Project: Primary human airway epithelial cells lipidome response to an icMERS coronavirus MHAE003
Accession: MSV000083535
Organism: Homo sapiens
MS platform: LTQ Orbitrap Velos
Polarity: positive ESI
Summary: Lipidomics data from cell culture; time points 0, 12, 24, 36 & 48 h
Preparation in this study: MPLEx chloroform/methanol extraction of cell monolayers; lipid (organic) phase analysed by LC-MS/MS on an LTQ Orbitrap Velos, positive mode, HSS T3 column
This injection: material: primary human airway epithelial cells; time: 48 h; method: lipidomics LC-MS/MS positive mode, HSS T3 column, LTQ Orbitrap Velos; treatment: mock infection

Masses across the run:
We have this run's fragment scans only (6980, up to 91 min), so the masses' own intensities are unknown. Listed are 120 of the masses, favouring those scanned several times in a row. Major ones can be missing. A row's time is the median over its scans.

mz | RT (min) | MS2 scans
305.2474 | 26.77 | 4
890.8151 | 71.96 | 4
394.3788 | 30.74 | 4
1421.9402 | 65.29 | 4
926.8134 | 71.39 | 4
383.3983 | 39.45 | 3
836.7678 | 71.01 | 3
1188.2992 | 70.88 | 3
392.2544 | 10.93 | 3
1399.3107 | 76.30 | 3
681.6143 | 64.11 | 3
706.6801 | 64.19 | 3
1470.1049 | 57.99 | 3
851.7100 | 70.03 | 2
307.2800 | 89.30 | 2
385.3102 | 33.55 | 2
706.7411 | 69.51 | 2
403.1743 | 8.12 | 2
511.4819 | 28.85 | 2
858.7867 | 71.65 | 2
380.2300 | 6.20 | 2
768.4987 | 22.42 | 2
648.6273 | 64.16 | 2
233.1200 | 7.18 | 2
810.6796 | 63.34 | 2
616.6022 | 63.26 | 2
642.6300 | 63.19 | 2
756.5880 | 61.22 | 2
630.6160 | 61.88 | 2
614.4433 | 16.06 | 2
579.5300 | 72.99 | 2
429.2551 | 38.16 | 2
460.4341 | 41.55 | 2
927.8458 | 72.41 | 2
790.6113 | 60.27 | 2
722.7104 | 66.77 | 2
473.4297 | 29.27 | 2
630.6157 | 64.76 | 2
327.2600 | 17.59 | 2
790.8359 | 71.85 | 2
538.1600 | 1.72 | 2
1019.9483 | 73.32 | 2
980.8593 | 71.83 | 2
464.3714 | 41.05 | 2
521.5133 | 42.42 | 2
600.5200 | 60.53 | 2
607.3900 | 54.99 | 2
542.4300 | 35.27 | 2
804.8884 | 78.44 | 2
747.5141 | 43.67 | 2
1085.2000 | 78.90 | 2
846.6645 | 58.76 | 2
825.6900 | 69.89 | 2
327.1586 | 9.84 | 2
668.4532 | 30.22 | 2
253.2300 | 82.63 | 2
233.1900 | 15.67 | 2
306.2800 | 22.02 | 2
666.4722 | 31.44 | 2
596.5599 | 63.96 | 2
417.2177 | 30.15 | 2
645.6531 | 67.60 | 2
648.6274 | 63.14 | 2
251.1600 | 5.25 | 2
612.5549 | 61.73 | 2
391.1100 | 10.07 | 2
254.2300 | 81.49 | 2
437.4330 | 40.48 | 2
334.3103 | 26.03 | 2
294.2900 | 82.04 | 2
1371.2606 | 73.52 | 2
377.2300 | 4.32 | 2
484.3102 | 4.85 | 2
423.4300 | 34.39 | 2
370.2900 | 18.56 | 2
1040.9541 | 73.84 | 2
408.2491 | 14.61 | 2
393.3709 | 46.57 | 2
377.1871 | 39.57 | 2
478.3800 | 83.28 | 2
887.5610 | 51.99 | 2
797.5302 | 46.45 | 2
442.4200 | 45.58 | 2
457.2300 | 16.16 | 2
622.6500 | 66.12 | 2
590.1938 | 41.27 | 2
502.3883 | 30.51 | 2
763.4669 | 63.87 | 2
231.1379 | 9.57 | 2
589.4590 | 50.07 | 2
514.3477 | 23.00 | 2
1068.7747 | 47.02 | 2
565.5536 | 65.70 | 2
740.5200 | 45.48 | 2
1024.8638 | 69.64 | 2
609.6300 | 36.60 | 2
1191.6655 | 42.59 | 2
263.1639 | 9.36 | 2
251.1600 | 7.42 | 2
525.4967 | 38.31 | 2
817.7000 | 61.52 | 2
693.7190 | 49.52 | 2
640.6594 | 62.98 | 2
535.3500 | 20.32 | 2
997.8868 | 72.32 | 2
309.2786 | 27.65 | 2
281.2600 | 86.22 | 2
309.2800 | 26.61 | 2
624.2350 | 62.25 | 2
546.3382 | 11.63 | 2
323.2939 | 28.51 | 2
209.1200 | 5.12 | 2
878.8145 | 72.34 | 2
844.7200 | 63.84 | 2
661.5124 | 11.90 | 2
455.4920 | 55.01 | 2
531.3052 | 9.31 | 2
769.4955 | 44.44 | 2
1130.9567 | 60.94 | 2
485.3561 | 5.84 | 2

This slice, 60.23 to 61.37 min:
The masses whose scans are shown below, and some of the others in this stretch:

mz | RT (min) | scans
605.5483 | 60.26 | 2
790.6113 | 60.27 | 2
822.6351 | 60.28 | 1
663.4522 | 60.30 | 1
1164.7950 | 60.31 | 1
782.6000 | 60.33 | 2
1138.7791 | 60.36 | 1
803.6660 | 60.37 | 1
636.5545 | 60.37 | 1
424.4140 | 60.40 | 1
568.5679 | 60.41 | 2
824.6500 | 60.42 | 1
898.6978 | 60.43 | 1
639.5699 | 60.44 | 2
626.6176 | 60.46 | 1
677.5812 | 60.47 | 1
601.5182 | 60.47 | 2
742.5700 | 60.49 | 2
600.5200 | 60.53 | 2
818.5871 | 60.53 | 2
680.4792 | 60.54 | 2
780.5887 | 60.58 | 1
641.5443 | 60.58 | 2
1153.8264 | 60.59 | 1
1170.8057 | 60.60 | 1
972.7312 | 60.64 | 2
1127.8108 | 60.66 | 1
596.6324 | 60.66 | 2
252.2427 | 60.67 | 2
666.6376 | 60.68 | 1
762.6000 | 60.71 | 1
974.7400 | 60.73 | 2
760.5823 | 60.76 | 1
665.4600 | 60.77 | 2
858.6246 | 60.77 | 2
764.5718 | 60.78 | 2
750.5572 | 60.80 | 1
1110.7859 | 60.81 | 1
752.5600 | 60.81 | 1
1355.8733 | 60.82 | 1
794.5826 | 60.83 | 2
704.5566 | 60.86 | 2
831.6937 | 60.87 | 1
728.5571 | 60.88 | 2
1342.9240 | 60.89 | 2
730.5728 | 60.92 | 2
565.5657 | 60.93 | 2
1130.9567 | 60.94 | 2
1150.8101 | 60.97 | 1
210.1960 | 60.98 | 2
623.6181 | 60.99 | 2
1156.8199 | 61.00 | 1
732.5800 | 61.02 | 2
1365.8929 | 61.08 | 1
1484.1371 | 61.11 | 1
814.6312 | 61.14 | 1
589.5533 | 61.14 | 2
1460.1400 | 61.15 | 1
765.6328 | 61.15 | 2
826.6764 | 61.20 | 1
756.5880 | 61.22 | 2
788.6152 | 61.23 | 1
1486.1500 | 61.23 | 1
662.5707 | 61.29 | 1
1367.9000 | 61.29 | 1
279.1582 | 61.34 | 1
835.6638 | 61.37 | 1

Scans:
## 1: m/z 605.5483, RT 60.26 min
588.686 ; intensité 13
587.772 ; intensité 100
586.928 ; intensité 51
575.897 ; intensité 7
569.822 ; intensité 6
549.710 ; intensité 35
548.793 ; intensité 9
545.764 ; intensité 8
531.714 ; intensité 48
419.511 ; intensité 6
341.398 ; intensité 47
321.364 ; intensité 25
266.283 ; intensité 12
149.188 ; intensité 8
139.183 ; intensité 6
Tentative composition C39H73O4+. This scan alone may not settle the call.

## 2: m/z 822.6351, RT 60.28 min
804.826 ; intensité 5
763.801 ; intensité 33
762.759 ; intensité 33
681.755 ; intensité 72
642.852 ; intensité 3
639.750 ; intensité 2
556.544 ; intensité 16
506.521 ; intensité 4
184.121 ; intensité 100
Tentative composition C48H89NO7P+. This scan alone may not settle the call. Much of the strong signal is not assigned to this ion.

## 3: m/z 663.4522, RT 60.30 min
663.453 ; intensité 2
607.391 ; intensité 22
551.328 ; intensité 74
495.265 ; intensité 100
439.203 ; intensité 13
[M+H]+ of C42H63O4P, probably Tris(2,4-di-tert-butylphenyl)phosphate, CC(C)(C)c1ccc(OP(=O)(Oc2ccc(C(C)(C)C)cc2C(C)(C)C)Oc2ccc(C(C)(C)C)cc2C(C)(C)C)c(C(C)(C)C)c1. Class: Organic phosphoric acids and derivatives.
Chance of each structure for C42H63O4P [M+H]+: Tris(2,4-di-tert-butylphenyl)phosphate, CC(C)(C)c1ccc(OP(=O)(Oc2ccc(C(C)(C)C)cc2C(C)(C)C)Oc2ccc(C(C)(C)C)cc2C(C)(C)C)c(C(C)(C)C)c1 80% | tris(3,5-ditert-butylphenyl) phosphate, CC(C)(C)c1cc(OP(=O)(Oc2cc(C(C)(C)C)cc(C(C)(C)C)c2)Oc2cc(C(C)(C)C)cc(C(C)(C)C)c2)cc(C(C)(C)C)c1 4% | not listed 16%
Fragment ions: m/z 439.203 C26H32O4P+ | m/z 495.265 C30H40O4P+ (loss of C12H24) | m/z 551.328 C34H48O4P+ (loss of C8H16) | m/z 607.391 C38H56O4P+ (loss of C4H8) | m/z 663.453 precursor

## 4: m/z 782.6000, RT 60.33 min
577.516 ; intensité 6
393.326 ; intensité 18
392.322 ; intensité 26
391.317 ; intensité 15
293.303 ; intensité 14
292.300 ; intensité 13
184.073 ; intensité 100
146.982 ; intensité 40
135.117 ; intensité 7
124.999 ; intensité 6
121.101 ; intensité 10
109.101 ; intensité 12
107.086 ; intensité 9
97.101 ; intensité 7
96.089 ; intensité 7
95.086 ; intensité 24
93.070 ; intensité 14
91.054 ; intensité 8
Fragments with one fitting formula: 135.117 C10H15+, 121.101 C9H13+, 109.101 C8H13+, 107.086 C8H11+, 97.101 C7H13+, 95.086 C7H11+, 93.070 C7H9+, 91.054 C7H7+. No formula scored well. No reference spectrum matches.

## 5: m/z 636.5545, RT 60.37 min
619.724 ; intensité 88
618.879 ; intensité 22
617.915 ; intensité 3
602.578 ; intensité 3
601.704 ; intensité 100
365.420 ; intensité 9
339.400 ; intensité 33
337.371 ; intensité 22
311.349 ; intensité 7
Reads as inorganic or metal-containing ion.

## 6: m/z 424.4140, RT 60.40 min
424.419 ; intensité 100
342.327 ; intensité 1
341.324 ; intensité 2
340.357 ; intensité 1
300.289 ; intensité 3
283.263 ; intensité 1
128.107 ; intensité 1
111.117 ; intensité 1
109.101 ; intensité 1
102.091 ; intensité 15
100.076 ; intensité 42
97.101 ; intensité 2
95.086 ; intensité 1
Ranked ion formulas (unconfirmed): C27H54NO2+, score 0.84. Top candidate: [M+H]+ of C27H53NO2. Under C27H54NO2+: peaks explained: 300.289 C18H38NO2+, 102.091 C5H12NO+, 100.076 C5H10NO+, 97.101 C7H13+. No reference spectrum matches.

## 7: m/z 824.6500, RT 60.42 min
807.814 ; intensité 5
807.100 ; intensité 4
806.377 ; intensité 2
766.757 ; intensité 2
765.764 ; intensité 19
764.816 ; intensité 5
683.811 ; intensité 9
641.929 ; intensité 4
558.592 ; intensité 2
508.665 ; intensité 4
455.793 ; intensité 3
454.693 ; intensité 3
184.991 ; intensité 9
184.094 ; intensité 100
Tentative composition C48H91NO7P+. This scan alone may not settle the call.

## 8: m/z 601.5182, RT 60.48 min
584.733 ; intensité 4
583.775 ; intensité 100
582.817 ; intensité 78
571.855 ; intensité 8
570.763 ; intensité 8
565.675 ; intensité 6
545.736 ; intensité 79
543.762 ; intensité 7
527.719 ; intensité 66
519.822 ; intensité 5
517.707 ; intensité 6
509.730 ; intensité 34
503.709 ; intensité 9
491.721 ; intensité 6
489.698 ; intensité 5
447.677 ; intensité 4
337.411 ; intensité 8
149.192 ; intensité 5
Tentative composition C39H69O4+. This scan alone may not settle the call. Much of the strong signal is not assigned to this ion.

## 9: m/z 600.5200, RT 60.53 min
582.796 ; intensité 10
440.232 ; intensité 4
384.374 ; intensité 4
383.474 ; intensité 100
Composition C35H70NO6+; not identified further. This scan alone may not settle the call. Much of the strong signal is not assigned to this ion.

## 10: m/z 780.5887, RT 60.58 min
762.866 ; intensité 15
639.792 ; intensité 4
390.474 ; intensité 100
Tentative composition C45H83NO7P+. Much of the strong signal is not assigned to this ion.

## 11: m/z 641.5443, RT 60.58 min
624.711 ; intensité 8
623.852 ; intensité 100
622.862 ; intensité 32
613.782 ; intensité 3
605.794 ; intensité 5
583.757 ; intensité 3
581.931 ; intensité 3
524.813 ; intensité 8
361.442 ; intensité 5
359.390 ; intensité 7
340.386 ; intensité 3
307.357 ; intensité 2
Reads as inorganic or metal-containing ion.

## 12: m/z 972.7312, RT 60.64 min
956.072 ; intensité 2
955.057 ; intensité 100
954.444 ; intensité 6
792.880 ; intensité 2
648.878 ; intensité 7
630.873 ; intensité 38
Composition C54H102NO13+; not identified further. This scan alone may not settle the call. Much of the strong signal is not assigned to this ion.

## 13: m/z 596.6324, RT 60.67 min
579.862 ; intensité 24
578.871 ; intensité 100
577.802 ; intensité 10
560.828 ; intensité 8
Tentative composition C39H82NO2+.

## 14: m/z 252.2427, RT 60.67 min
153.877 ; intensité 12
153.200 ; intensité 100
Composition C15H30N3+; not identified further. This scan alone may not settle the call. Much of the strong signal is not assigned to this ion.

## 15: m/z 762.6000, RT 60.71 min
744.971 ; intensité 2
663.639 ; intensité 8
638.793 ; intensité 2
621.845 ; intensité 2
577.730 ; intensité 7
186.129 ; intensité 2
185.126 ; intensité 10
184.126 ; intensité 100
Tentative composition C42H85NO8P+.

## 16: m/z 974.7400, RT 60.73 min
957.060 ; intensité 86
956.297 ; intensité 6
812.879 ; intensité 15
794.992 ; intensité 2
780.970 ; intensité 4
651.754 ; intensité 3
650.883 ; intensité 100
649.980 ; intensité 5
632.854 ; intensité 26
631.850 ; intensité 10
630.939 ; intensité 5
Composition C54H104NO13+; not identified further. This scan alone may not settle the call. Much of the strong signal is not assigned to this ion.

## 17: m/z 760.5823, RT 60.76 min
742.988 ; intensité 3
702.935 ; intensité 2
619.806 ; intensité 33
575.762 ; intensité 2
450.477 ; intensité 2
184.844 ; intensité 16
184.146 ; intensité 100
Tentative composition C42H83NO8P+. This scan alone may not settle the call.

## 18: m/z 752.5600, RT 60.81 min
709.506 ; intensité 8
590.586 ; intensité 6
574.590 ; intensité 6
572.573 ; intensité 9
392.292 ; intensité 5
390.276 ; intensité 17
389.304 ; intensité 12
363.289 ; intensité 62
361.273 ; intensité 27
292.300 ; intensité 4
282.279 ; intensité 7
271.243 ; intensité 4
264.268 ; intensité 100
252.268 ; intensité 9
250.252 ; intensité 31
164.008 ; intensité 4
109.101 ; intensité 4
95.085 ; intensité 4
Tentative composition C43H79NO7P+.
Fragment ions: m/z 95.085 C7H11+ | m/z 109.101 C8H13+ | m/z 250.252 C17H32N+ | m/z 252.268 C17H34N+ | m/z 264.268 C18H34N+ | m/z 271.243 C20H31+ | m/z 282.279 C18H36NO+ | m/z 292.300 C20H38N+ | m/z 361.273 C23H37O3+ | m/z 363.289 C23H39O3+ | m/z 389.304 C25H41O3+ | m/z 390.276 C20H41NO4P+ | m/z 572.573 C39H74NO+ (loss of C4H5O6P) | m/z 574.590 C39H76NO+ (loss of C4H3O6P) | m/z 590.586 C39H76NO2+ (loss of C4H3O5P)

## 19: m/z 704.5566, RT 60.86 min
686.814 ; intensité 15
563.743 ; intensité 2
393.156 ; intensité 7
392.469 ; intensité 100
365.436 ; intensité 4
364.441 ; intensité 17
Composition C39H79NO7P+; not identified further. This scan alone may not settle the call.

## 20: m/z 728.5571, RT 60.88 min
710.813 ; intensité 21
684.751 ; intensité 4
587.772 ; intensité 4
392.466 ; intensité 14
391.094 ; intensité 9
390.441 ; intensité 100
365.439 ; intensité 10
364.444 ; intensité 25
Tentative composition C41H79NO7P+. Much of the strong signal is not assigned to this ion.

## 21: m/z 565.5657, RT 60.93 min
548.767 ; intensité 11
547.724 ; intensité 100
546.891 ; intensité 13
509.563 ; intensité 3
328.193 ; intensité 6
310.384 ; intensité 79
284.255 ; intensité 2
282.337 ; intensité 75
Composition C36H73N2O2+; not identified further. This scan alone may not settle the call. Much of the strong signal is not assigned to this ion.

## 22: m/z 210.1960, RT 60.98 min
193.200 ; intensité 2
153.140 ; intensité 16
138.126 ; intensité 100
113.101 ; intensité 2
Composition C12H24N3+; not identified further. This scan alone may not settle the call. Much of the strong signal is not assigned to this ion.

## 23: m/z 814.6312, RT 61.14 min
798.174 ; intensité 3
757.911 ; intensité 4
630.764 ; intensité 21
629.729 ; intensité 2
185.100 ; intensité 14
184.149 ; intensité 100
Tentative composition C46H89NO8P+. Much of the strong signal is not assigned to this ion.

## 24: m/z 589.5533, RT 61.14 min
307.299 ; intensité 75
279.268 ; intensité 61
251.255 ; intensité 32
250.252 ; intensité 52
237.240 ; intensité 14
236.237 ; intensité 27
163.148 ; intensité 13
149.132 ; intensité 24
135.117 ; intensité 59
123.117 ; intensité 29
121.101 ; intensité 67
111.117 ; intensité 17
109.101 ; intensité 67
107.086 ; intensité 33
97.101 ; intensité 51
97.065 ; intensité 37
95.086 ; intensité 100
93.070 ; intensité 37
Ion C39H73O3+, likely [M+H]+ of C39H72O3; structure open.
Fragment ions: m/z 93.070 C7H9+ | m/z 95.086 C7H11+ | m/z 97.065 C6H9O+ | m/z 97.101 C7H13+ | m/z 107.086 C8H11+ | m/z 109.101 C8H13+ | m/z 111.117 C8H15+ | m/z 121.101 C9H13+ | m/z 123.117 C9H15+ | m/z 135.117 C10H15+ | m/z 149.132 C11H17+ | m/z 163.148 C12H19+ | m/z 279.268 C19H35O+ | m/z 307.299 C21H39O+

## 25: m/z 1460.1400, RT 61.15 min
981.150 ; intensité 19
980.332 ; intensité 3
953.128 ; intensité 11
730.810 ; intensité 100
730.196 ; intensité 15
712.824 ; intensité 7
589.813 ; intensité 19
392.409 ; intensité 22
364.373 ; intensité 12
Composition C82H161N2O14P2+; not identified further. Another ion of the same compound would help confirm this. Much of the strong signal is not assigned to this ion.

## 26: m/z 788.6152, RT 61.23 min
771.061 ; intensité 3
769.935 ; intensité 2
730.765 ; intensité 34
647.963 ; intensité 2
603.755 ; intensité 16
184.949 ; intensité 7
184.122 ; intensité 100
Tentative composition C44H87NO8P+. This scan alone may not settle the call. Much of the strong signal is not assigned to this ion.

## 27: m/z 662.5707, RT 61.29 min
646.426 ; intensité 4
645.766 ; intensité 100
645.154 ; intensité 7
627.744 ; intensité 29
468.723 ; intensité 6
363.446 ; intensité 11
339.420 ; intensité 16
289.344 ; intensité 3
Composition C41H76NO5+; not identified further. This scan alone may not settle the call. Much of the strong signal is not assigned to this ion.

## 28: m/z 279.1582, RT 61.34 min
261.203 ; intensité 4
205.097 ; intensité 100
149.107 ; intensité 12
Composition C16H23O4+; not identified further. This scan alone may not settle the call. Much of the strong signal is not assigned to this ion.

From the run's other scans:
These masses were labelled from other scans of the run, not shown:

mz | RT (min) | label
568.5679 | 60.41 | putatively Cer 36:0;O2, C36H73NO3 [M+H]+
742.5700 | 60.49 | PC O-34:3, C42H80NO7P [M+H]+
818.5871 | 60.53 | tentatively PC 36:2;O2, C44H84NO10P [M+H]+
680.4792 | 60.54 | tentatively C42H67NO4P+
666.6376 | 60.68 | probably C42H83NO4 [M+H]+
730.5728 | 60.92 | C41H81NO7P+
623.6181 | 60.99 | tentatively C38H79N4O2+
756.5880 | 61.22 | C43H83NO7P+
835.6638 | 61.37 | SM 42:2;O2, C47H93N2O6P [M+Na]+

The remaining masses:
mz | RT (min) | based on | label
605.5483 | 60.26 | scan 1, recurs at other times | tentatively C39H73O4+ (perhaps background, or a peak's tail)
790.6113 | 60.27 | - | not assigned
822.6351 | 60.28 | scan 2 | tentatively C48H89NO7P+ (the spectrum may be mixed)
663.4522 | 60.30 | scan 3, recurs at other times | likely Tris(2,4-di-tert-butylphenyl)phosphate, C42H63O4P [M+H]+, usually a lab contaminant (perhaps background, or a peak's tail)
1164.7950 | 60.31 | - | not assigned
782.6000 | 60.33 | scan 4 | not assigned
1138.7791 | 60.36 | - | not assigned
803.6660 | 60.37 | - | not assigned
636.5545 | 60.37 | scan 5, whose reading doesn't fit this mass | not assigned
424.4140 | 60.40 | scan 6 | not assigned
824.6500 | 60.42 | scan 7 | tentatively C48H91NO7P+
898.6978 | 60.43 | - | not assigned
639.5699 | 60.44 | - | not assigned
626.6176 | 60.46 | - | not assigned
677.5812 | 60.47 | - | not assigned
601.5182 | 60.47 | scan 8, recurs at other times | tentatively C39H69O4+ (the spectrum may be mixed) (perhaps background, or a peak's tail)
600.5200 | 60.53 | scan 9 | probably C35H70NO6+ (the spectrum may be mixed)
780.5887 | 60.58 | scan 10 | tentatively C45H83NO7P+ (the spectrum may be mixed)
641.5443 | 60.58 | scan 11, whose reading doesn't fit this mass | not assigned
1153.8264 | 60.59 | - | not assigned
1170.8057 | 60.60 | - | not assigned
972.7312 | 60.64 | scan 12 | probably C54H102NO13+ (the spectrum may be mixed)
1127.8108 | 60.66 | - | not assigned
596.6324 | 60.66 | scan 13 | tentatively C39H82NO2+
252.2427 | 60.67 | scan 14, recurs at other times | probably C15H30N3+ (the spectrum may be mixed) (perhaps background, or a peak's tail)
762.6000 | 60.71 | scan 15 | tentatively C42H85NO8P+
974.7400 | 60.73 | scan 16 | probably C54H104NO13+ (the spectrum may be mixed)
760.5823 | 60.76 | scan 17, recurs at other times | tentatively C42H83NO8P+ (perhaps background, or a peak's tail)
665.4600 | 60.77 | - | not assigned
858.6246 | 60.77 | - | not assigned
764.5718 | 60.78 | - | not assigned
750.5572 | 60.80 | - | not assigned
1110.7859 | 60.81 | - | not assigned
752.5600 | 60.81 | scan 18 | tentatively C43H79NO7P+
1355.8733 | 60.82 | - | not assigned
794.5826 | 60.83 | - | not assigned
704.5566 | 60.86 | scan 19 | probably C39H79NO7P+
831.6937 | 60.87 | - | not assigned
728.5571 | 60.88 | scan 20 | tentatively C41H79NO7P+ (the spectrum may be mixed)
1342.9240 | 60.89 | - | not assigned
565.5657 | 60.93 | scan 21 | probably C36H73N2O2+ (the spectrum may be mixed)
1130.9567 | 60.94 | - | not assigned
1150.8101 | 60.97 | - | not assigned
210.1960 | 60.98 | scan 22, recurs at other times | probably C12H24N3+ (the spectrum may be mixed) (perhaps background, or a peak's tail)
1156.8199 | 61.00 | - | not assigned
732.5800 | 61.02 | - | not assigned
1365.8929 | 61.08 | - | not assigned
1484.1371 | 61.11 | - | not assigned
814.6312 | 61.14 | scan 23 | tentatively C46H89NO8P+ (the spectrum may be mixed)
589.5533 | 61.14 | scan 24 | probably C39H72O3 [M+H]+
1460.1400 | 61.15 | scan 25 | probably C82H161N2O14P2+ (the spectrum may be mixed)
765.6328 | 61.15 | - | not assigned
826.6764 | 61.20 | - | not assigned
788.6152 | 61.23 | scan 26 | tentatively C44H87NO8P+ (the spectrum may be mixed)
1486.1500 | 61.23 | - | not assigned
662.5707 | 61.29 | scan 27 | probably C41H76NO5+ (the spectrum may be mixed)
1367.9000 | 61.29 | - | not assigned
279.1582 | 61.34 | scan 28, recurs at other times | probably C16H23O4+ (the spectrum may be mixed) (perhaps background, or a peak's tail)